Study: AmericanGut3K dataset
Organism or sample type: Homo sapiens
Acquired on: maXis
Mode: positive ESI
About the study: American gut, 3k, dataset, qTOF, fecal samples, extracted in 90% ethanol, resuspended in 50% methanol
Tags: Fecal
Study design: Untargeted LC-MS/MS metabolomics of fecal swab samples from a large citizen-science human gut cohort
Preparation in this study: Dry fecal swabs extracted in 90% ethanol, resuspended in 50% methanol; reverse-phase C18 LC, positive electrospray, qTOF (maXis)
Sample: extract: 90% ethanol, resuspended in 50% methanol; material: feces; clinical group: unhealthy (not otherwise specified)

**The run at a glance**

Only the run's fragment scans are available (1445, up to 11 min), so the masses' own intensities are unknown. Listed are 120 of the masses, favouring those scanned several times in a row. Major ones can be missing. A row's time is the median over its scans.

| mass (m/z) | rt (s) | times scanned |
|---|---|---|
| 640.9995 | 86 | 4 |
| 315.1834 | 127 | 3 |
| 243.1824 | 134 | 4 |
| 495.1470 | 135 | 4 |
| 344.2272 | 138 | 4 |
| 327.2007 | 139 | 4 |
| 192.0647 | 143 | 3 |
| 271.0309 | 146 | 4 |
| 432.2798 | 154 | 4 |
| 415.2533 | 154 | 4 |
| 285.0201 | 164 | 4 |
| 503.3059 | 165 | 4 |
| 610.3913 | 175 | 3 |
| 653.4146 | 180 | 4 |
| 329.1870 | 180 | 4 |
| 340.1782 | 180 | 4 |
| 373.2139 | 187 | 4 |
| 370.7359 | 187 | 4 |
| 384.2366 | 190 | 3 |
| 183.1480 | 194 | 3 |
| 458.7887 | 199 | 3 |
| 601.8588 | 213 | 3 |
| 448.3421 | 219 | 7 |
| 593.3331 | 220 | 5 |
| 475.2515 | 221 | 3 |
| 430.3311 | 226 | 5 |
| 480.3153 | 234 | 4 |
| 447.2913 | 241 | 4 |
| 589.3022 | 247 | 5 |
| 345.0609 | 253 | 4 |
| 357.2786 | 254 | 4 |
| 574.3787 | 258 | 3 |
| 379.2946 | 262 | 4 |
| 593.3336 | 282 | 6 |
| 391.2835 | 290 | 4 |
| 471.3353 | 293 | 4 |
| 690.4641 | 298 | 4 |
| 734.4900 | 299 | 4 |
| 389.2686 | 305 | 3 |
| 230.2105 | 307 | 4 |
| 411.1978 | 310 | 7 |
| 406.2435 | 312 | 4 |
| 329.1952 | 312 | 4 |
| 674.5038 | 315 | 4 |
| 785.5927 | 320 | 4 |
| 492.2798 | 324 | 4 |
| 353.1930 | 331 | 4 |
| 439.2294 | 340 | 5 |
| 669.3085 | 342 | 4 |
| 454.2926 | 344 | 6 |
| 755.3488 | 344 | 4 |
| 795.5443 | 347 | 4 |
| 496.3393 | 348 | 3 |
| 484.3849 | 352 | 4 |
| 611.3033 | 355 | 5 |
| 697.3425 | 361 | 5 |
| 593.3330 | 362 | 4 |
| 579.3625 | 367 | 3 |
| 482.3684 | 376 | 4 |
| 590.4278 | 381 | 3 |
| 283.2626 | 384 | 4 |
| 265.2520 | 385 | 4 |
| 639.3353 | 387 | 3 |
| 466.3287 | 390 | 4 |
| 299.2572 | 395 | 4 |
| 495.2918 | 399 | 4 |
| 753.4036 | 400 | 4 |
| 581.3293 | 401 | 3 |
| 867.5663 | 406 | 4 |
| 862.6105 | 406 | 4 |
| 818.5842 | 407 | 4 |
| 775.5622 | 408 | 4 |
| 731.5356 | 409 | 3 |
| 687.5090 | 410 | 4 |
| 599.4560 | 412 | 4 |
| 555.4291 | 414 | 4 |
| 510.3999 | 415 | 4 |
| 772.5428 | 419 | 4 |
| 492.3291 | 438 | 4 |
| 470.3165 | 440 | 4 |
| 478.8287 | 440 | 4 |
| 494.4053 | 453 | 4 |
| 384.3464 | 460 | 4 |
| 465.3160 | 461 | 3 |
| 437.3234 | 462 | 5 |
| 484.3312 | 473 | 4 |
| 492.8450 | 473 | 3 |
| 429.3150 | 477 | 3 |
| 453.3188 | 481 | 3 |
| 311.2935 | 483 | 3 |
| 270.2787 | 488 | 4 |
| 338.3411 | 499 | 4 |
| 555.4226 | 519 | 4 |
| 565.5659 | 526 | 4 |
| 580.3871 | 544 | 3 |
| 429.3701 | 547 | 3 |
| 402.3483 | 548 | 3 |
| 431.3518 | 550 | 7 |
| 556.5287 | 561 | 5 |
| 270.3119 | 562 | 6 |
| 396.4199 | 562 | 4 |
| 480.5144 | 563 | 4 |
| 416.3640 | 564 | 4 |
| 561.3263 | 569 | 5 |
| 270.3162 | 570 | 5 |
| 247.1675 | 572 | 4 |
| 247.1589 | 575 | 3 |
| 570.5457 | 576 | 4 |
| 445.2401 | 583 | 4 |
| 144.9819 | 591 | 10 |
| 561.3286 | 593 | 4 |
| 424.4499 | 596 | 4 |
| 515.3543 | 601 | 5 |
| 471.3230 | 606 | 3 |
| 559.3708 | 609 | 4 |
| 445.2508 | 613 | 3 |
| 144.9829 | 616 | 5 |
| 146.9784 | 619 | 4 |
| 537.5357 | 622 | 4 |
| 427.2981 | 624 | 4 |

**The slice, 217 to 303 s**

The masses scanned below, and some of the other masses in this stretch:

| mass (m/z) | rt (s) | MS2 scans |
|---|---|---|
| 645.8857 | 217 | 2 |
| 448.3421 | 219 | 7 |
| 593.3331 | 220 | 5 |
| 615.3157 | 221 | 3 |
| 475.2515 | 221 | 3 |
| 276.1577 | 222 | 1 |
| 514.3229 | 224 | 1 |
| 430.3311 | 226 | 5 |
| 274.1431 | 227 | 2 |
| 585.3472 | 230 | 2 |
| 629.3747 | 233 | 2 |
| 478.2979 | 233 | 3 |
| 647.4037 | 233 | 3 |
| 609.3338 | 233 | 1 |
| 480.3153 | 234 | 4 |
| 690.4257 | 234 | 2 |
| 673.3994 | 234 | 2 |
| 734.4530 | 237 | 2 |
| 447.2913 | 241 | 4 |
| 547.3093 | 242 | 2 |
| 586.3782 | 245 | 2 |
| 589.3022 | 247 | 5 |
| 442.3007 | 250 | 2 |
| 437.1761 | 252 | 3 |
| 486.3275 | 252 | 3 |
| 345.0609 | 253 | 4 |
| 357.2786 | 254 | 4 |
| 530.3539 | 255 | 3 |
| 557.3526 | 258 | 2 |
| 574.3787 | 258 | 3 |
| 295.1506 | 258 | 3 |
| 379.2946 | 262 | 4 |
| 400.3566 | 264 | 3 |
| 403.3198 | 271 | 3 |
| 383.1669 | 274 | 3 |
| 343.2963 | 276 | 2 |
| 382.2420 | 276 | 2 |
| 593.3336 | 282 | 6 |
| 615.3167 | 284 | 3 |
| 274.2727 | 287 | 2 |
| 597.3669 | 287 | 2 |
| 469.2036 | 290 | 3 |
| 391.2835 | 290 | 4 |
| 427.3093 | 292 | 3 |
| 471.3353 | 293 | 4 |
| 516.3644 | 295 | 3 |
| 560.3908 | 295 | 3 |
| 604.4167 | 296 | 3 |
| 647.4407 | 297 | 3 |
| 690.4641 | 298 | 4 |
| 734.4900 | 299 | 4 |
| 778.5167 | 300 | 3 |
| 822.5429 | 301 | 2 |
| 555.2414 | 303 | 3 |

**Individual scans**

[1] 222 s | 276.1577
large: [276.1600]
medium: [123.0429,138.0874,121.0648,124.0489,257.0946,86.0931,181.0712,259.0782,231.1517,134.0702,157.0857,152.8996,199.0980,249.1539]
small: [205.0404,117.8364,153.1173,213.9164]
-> Best ion formula, uncertain: C16H22NO3+. This scan alone may not settle the call.

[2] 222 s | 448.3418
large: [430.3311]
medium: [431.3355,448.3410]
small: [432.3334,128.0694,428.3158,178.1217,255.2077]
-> Ion formula C27H46NO4+; adduct and structure open. Class: Steroids and steroid derivatives.
Peaks: 128.0694 C6H10NO2+; 430.3311 C27H44NO3+; 448.3410 C27H46NO4+ precursor

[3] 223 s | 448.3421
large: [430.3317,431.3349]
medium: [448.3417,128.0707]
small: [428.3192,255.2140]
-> Ion formula C27H46NO4+; adduct and structure open. Class: Steroids and steroid derivatives.
Peaks: 128.0707 C6H10NO2+; 430.3317 C27H44NO3+; 448.3417 C27H46NO4+ precursor

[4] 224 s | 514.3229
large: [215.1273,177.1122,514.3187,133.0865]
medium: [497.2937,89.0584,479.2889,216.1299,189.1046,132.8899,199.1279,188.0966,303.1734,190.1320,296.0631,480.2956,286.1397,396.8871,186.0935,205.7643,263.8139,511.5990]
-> Likely formula C23H44O11 ([M+NH4]+, ion C23H48NO11+). This scan alone may not settle the call.
Ranked candidates for C23H44O11 [M+NH4]+: O=C(O)CCCCCCCC(=O)OCCOCCOCCOCCOCCOCCOCCO (in silico) (0.15); other (0.85)
Peaks: 133.0865 C6H13O3+; 177.1122 C8H17O4+; 215.1273 C11H19O4+; 497.2937 C23H45O11+; 514.3187 C23H48NO11+ precursor

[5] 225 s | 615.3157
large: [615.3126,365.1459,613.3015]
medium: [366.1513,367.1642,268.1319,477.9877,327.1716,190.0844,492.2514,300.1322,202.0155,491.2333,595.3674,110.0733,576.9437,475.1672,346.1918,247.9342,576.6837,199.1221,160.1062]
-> Likely formula C33H44N4O6 ([M+Na]+, ion C33H44N4NaO6+). Class: Tetrapyrroles and derivatives. This ion alone may not settle the call.
Peaks: 199.1221 C13H15N2+; 346.1918 C22H24N3O+; 491.2333 C32H31N2O3+; 615.3126 C33H44N4NaO6+ precursor

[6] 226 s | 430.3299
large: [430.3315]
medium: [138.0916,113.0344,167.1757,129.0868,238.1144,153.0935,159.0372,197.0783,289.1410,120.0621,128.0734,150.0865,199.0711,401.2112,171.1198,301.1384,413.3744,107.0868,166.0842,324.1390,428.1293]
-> Best ion formula, uncertain: C27H44NO3+. This scan alone may not settle the call.

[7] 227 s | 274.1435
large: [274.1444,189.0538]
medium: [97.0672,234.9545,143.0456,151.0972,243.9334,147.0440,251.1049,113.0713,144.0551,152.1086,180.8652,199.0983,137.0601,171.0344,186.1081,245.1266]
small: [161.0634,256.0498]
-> Best ion formula, uncertain: C16H20NO3+.

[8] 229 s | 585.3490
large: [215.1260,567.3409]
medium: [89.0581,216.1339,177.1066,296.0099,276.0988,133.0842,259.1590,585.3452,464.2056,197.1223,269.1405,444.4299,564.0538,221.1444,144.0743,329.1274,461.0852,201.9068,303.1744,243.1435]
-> Best ion formula, uncertain: C27H53O13+. This scan alone may not settle the call.

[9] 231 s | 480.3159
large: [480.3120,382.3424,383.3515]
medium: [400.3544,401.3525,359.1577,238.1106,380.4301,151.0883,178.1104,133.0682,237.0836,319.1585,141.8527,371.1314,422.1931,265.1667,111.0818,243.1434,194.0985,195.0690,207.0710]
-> Best ion formula, uncertain: C27H46NO4S+. This scan alone may not settle the call.

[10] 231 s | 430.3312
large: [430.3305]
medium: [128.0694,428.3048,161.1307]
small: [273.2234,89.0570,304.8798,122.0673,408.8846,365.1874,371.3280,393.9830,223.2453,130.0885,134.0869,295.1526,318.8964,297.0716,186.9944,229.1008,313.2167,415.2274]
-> Best ion formula, uncertain: C27H44NO3+.

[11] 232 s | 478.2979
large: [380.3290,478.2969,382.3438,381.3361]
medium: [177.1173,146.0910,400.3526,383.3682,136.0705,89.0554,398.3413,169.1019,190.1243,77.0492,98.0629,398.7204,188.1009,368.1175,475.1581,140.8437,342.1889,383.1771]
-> Best ion formula, uncertain: C27H44NO4S+.
Peaks: 169.1019 C13H13+; 380.3290 C27H42N+; 381.3361 C27H43N+•; 382.3438 C27H44N+; 398.3413 C27H44NO+; 478.2969 C27H44NO4S+ precursor

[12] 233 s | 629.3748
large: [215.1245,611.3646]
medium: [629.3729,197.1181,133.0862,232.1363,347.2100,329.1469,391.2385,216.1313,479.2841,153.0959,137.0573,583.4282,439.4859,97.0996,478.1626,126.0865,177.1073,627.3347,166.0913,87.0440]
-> Best ion formula, uncertain: C29H57O14+. This scan alone may not settle the call.

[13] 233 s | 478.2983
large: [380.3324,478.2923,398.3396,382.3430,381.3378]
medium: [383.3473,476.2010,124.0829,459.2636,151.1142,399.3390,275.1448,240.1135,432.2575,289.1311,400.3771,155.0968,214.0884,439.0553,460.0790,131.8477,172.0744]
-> Losses from the precursor: SO3 to 398.3396.

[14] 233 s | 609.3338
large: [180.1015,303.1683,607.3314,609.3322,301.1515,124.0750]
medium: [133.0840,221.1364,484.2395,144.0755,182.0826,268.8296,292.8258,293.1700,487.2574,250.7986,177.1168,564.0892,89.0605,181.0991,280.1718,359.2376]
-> Small ions: 144.0755 C5H10N3O2+, 89.0605 C4H9O2+.

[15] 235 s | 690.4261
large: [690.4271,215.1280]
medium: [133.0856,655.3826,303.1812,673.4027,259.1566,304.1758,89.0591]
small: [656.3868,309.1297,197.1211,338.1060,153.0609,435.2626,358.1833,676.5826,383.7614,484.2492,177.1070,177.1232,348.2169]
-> Likely formula C31H60O15 ([M+NH4]+, ion C31H64NO15+). This scan alone may not settle the call.
Ranked candidates for C31H60O15 [M+NH4]+: O=C(O)CCCCCCCC(=O)OCCOCCOCCOCCOCCOCCOCCOCCOCCOCCOCCO (in silico) (0.14); other (0.86)
Peaks: 89.0591 C4H9O2+; 133.0856 C6H13O3+; 215.1280 C11H19O4+; 259.1566 C16H21NO2+•; 303.1812 C15H27O6+; 304.1758 C14H26NO6+; 338.1060 C12H20NO10+; 348.2169 C20H30NO4+; 656.3868 C30H58NO14+; 673.4027 C31H61O15+; 690.4271 C31H64NO15+ precursor

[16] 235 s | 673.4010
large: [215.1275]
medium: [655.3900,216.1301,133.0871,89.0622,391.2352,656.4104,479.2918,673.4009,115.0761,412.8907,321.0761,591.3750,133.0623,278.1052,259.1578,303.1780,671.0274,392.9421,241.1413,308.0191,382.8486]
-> Appears at about the same time as scan 15, and the two masses fit one molecule, C31H60O15, as [M+NH4]+ there and [M+H]+ here. So this ion is probably C31H61O15+.
Peaks: 115.0761 C6H11O2+; 215.1275 C11H19O4+; 303.1780 C15H27O6+; 591.3750 C30H55O11+; 655.3900 C31H59O14+; 673.4009 C31H61O15+ precursor

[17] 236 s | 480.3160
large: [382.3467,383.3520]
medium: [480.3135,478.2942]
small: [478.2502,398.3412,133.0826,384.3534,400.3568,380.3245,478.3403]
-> Likely formula C27H45NO4S ([M+H]+, ion C27H46NO4S+). Class: Steroids and steroid derivatives. This scan alone may not settle the call.
Peaks: 382.3467 C27H44N+; 480.3135 C27H46NO4S+ precursor

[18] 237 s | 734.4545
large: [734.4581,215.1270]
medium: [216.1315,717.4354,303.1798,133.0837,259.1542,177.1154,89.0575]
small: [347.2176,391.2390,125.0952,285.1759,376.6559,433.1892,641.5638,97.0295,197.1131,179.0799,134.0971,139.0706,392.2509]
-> Small ions: 134.0971 C9H12N+.

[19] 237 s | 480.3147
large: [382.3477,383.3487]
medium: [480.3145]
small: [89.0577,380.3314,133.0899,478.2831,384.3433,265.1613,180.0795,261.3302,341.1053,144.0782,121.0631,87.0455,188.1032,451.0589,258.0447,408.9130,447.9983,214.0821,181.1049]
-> Likely formula C27H45NO4S ([M+H]+, ion C27H46NO4S+). Class: Steroids and steroid derivatives. This scan alone may not settle the call.
Peaks: 382.3477 C27H44N+; 480.3145 C27H46NO4S+ precursor

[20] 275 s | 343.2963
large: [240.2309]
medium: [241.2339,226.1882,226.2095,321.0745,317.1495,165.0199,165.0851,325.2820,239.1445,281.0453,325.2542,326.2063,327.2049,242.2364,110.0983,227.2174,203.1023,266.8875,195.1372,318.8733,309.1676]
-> Ion formula C19H39N2O3+; adduct and structure open. Class: Carboxylic acids and derivatives.
Peaks: 240.2309 C15H30NO+

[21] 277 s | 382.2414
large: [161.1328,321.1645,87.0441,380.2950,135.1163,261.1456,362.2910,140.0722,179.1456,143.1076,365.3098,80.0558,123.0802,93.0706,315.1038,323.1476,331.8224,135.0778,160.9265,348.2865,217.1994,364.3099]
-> Small ions: 161.1328 C12H17+, 135.1163 C10H15+, 93.0706 C7H9+, 87.0441 C4H7O2+.

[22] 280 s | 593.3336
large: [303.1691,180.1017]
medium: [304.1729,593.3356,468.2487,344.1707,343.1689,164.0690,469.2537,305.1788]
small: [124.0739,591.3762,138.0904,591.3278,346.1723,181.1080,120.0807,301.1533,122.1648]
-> Likely formula C33H44N4O6 ([M+H]+, ion C33H45N4O6+). Class: Tetrapyrroles and derivatives.
Ranked candidates for C33H44N4O6 [M+H]+: Urobilinogen, CCC1=C(C)C(Cc2[nH]c(Cc3[nH]c(CC4NC(=O)C(C)=C4CC)c(C)c3CCC(=O)O)c(CCC(=O)O)c2C)NC1=O (0.47); CCC1=C(C)C(Cc2[nH]c(Cc3[nH]c(CC4NC(=O)C(CC)=C4C)c(C)c3CCC(=O)O)c(CCC(=O)O)c2C)NC1=O (0.14); other (0.39)
Peaks: 180.1017 C10H14NO2+; 303.1691 C17H23N2O3+; 343.1689 C24H23O2+; 344.1707 C19H24N2O4+•; 468.2487 C26H34N3O5+; 593.3356 C33H45N4O6+ precursor

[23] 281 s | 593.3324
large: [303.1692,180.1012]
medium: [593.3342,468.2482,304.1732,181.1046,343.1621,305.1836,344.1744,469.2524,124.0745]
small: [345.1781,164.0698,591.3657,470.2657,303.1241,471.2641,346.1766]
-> Likely formula C33H44N4O6 ([M+H]+, ion C33H45N4O6+). Class: Tetrapyrroles and derivatives.
Ranked candidates for C33H44N4O6 [M+H]+: Urobilinogen, CCC1=C(C)C(Cc2[nH]c(Cc3[nH]c(CC4NC(=O)C(C)=C4CC)c(C)c3CCC(=O)O)c(CCC(=O)O)c2C)NC1=O (0.47); CCC1=C(C)C(Cc2[nH]c(Cc3[nH]c(CC4NC(=O)C(CC)=C4C)c(C)c3CCC(=O)O)c(CCC(=O)O)c2C)NC1=O (0.14); other (0.39)
Peaks: 124.0745 C7H10NO+; 164.0698 C9H10NO2+; 180.1012 C10H14NO2+; 303.1692 C17H23N2O3+; 305.1836 C17H25N2O3+; 343.1621 C14H23N4O6+; 344.1744 C22H22N3O+; 468.2482 C26H34N3O5+; 593.3342 C33H45N4O6+ precursor

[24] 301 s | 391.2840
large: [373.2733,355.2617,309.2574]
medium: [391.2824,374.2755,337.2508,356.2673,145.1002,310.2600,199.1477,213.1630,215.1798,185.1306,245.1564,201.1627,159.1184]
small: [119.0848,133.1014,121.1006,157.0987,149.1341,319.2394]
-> Level 3: C24H38O4 | [M+H]+ | 12-Ketolithocholic acid or isomer | CC(CCC(=O)O)C1CCC2C3CCC4CC(O)CCC4(C)C3CC(=O)C12C. Class: Lipids and lipid-like molecules > Steroids and steroid derivatives.
Peaks: 145.1002 C11H13+; 199.1477 C15H19+; 201.1627 C15H21+; 213.1630 C16H21+; 215.1798 C16H23+; 309.2574 C23H33+; 319.2394 C24H31+; 337.2508 C24H33O+; 355.2617 C24H35O2+; 373.2733 C24H37O3+; 391.2824 C24H39O4+ precursor

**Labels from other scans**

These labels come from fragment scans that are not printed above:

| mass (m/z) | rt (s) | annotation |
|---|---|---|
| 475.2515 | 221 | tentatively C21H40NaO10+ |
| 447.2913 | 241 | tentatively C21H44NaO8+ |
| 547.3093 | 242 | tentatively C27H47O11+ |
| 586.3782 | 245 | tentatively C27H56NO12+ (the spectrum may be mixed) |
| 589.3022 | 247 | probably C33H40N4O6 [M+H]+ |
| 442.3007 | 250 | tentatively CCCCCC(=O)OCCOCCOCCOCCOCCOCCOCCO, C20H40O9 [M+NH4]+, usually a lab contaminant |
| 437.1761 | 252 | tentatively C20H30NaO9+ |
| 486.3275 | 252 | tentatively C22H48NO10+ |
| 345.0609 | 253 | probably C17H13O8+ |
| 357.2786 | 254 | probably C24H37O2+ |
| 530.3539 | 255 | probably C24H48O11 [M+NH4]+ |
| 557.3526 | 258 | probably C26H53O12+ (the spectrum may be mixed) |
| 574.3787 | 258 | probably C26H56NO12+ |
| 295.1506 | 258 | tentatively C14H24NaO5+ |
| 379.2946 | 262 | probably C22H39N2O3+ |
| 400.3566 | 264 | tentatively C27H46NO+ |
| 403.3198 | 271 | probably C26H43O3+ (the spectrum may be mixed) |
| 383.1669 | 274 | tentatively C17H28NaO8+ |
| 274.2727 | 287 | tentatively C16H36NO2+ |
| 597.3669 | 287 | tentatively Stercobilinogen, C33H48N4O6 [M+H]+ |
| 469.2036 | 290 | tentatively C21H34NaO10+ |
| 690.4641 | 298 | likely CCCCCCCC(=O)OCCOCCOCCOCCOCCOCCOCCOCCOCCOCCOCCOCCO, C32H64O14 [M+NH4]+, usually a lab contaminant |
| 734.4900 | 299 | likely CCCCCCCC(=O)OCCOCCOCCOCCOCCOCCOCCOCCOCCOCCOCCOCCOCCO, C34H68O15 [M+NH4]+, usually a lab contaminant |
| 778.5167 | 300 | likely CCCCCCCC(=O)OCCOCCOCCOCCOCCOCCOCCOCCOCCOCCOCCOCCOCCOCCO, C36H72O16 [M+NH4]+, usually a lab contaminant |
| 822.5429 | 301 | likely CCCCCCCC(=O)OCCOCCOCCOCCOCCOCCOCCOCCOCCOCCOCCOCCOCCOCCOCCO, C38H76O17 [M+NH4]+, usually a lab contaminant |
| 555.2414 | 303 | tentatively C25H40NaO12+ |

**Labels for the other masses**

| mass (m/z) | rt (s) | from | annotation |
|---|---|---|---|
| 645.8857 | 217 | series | probably a PEG-type polymer or detergent, one of a series with steps of C2H4O |
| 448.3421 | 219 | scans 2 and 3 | C27H46NO4+ |
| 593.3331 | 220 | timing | probably [M+H]+ of the molecule that gives 615.3157 (C33H44N4O6) |
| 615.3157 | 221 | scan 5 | probably C33H44N4O6 [M+Na]+ |
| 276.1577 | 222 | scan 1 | tentatively C16H22NO3+ |
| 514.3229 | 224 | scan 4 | probably C23H44O11 [M+NH4]+ |
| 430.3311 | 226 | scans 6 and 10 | tentatively C27H44NO3+ |
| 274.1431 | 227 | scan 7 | tentatively C16H20NO3+ |
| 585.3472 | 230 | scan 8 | tentatively C27H53O13+ |
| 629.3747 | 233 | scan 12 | tentatively C29H57O14+ |
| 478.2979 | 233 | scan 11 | tentatively C27H44NO4S+ |
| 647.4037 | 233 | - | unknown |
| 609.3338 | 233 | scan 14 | unknown |
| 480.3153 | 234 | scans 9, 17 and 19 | probably C27H45NO4S [M+H]+ |
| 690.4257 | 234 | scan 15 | probably C31H60O15 [M+NH4]+ |
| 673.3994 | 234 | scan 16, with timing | probably [M+H]+ of the molecule that gives 690.4257 (C31H60O15) |
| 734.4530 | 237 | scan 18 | unknown |
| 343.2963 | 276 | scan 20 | C19H39N2O3+ |
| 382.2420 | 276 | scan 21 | unknown |
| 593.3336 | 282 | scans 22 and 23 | probably C33H44N4O6 [M+H]+ |
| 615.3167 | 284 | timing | probably [M+Na]+ of the molecule that gives 593.3336 (C33H44N4O6) |
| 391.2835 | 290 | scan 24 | tentatively 12-Ketolithocholic acid or an isomer, C24H38O4 [M+H]+ |
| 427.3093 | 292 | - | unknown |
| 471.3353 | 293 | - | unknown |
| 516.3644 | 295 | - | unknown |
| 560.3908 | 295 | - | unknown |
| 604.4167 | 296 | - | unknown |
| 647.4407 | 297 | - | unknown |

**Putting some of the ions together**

- At 221 s, 2 masses probably come from one molecule, C33H44N4O6: 615.3157 [M+Na]+ and 593.3331 [M+H]+.
- At 234 s, 2 masses probably come from one molecule, C31H60O15: 690.4257 [M+NH4]+ and 673.3994 [M+H]+.
- At 282 s, 2 masses probably come from one molecule, C33H44N4O6: 593.3336 [M+H]+ and 615.3167 [M+Na]+.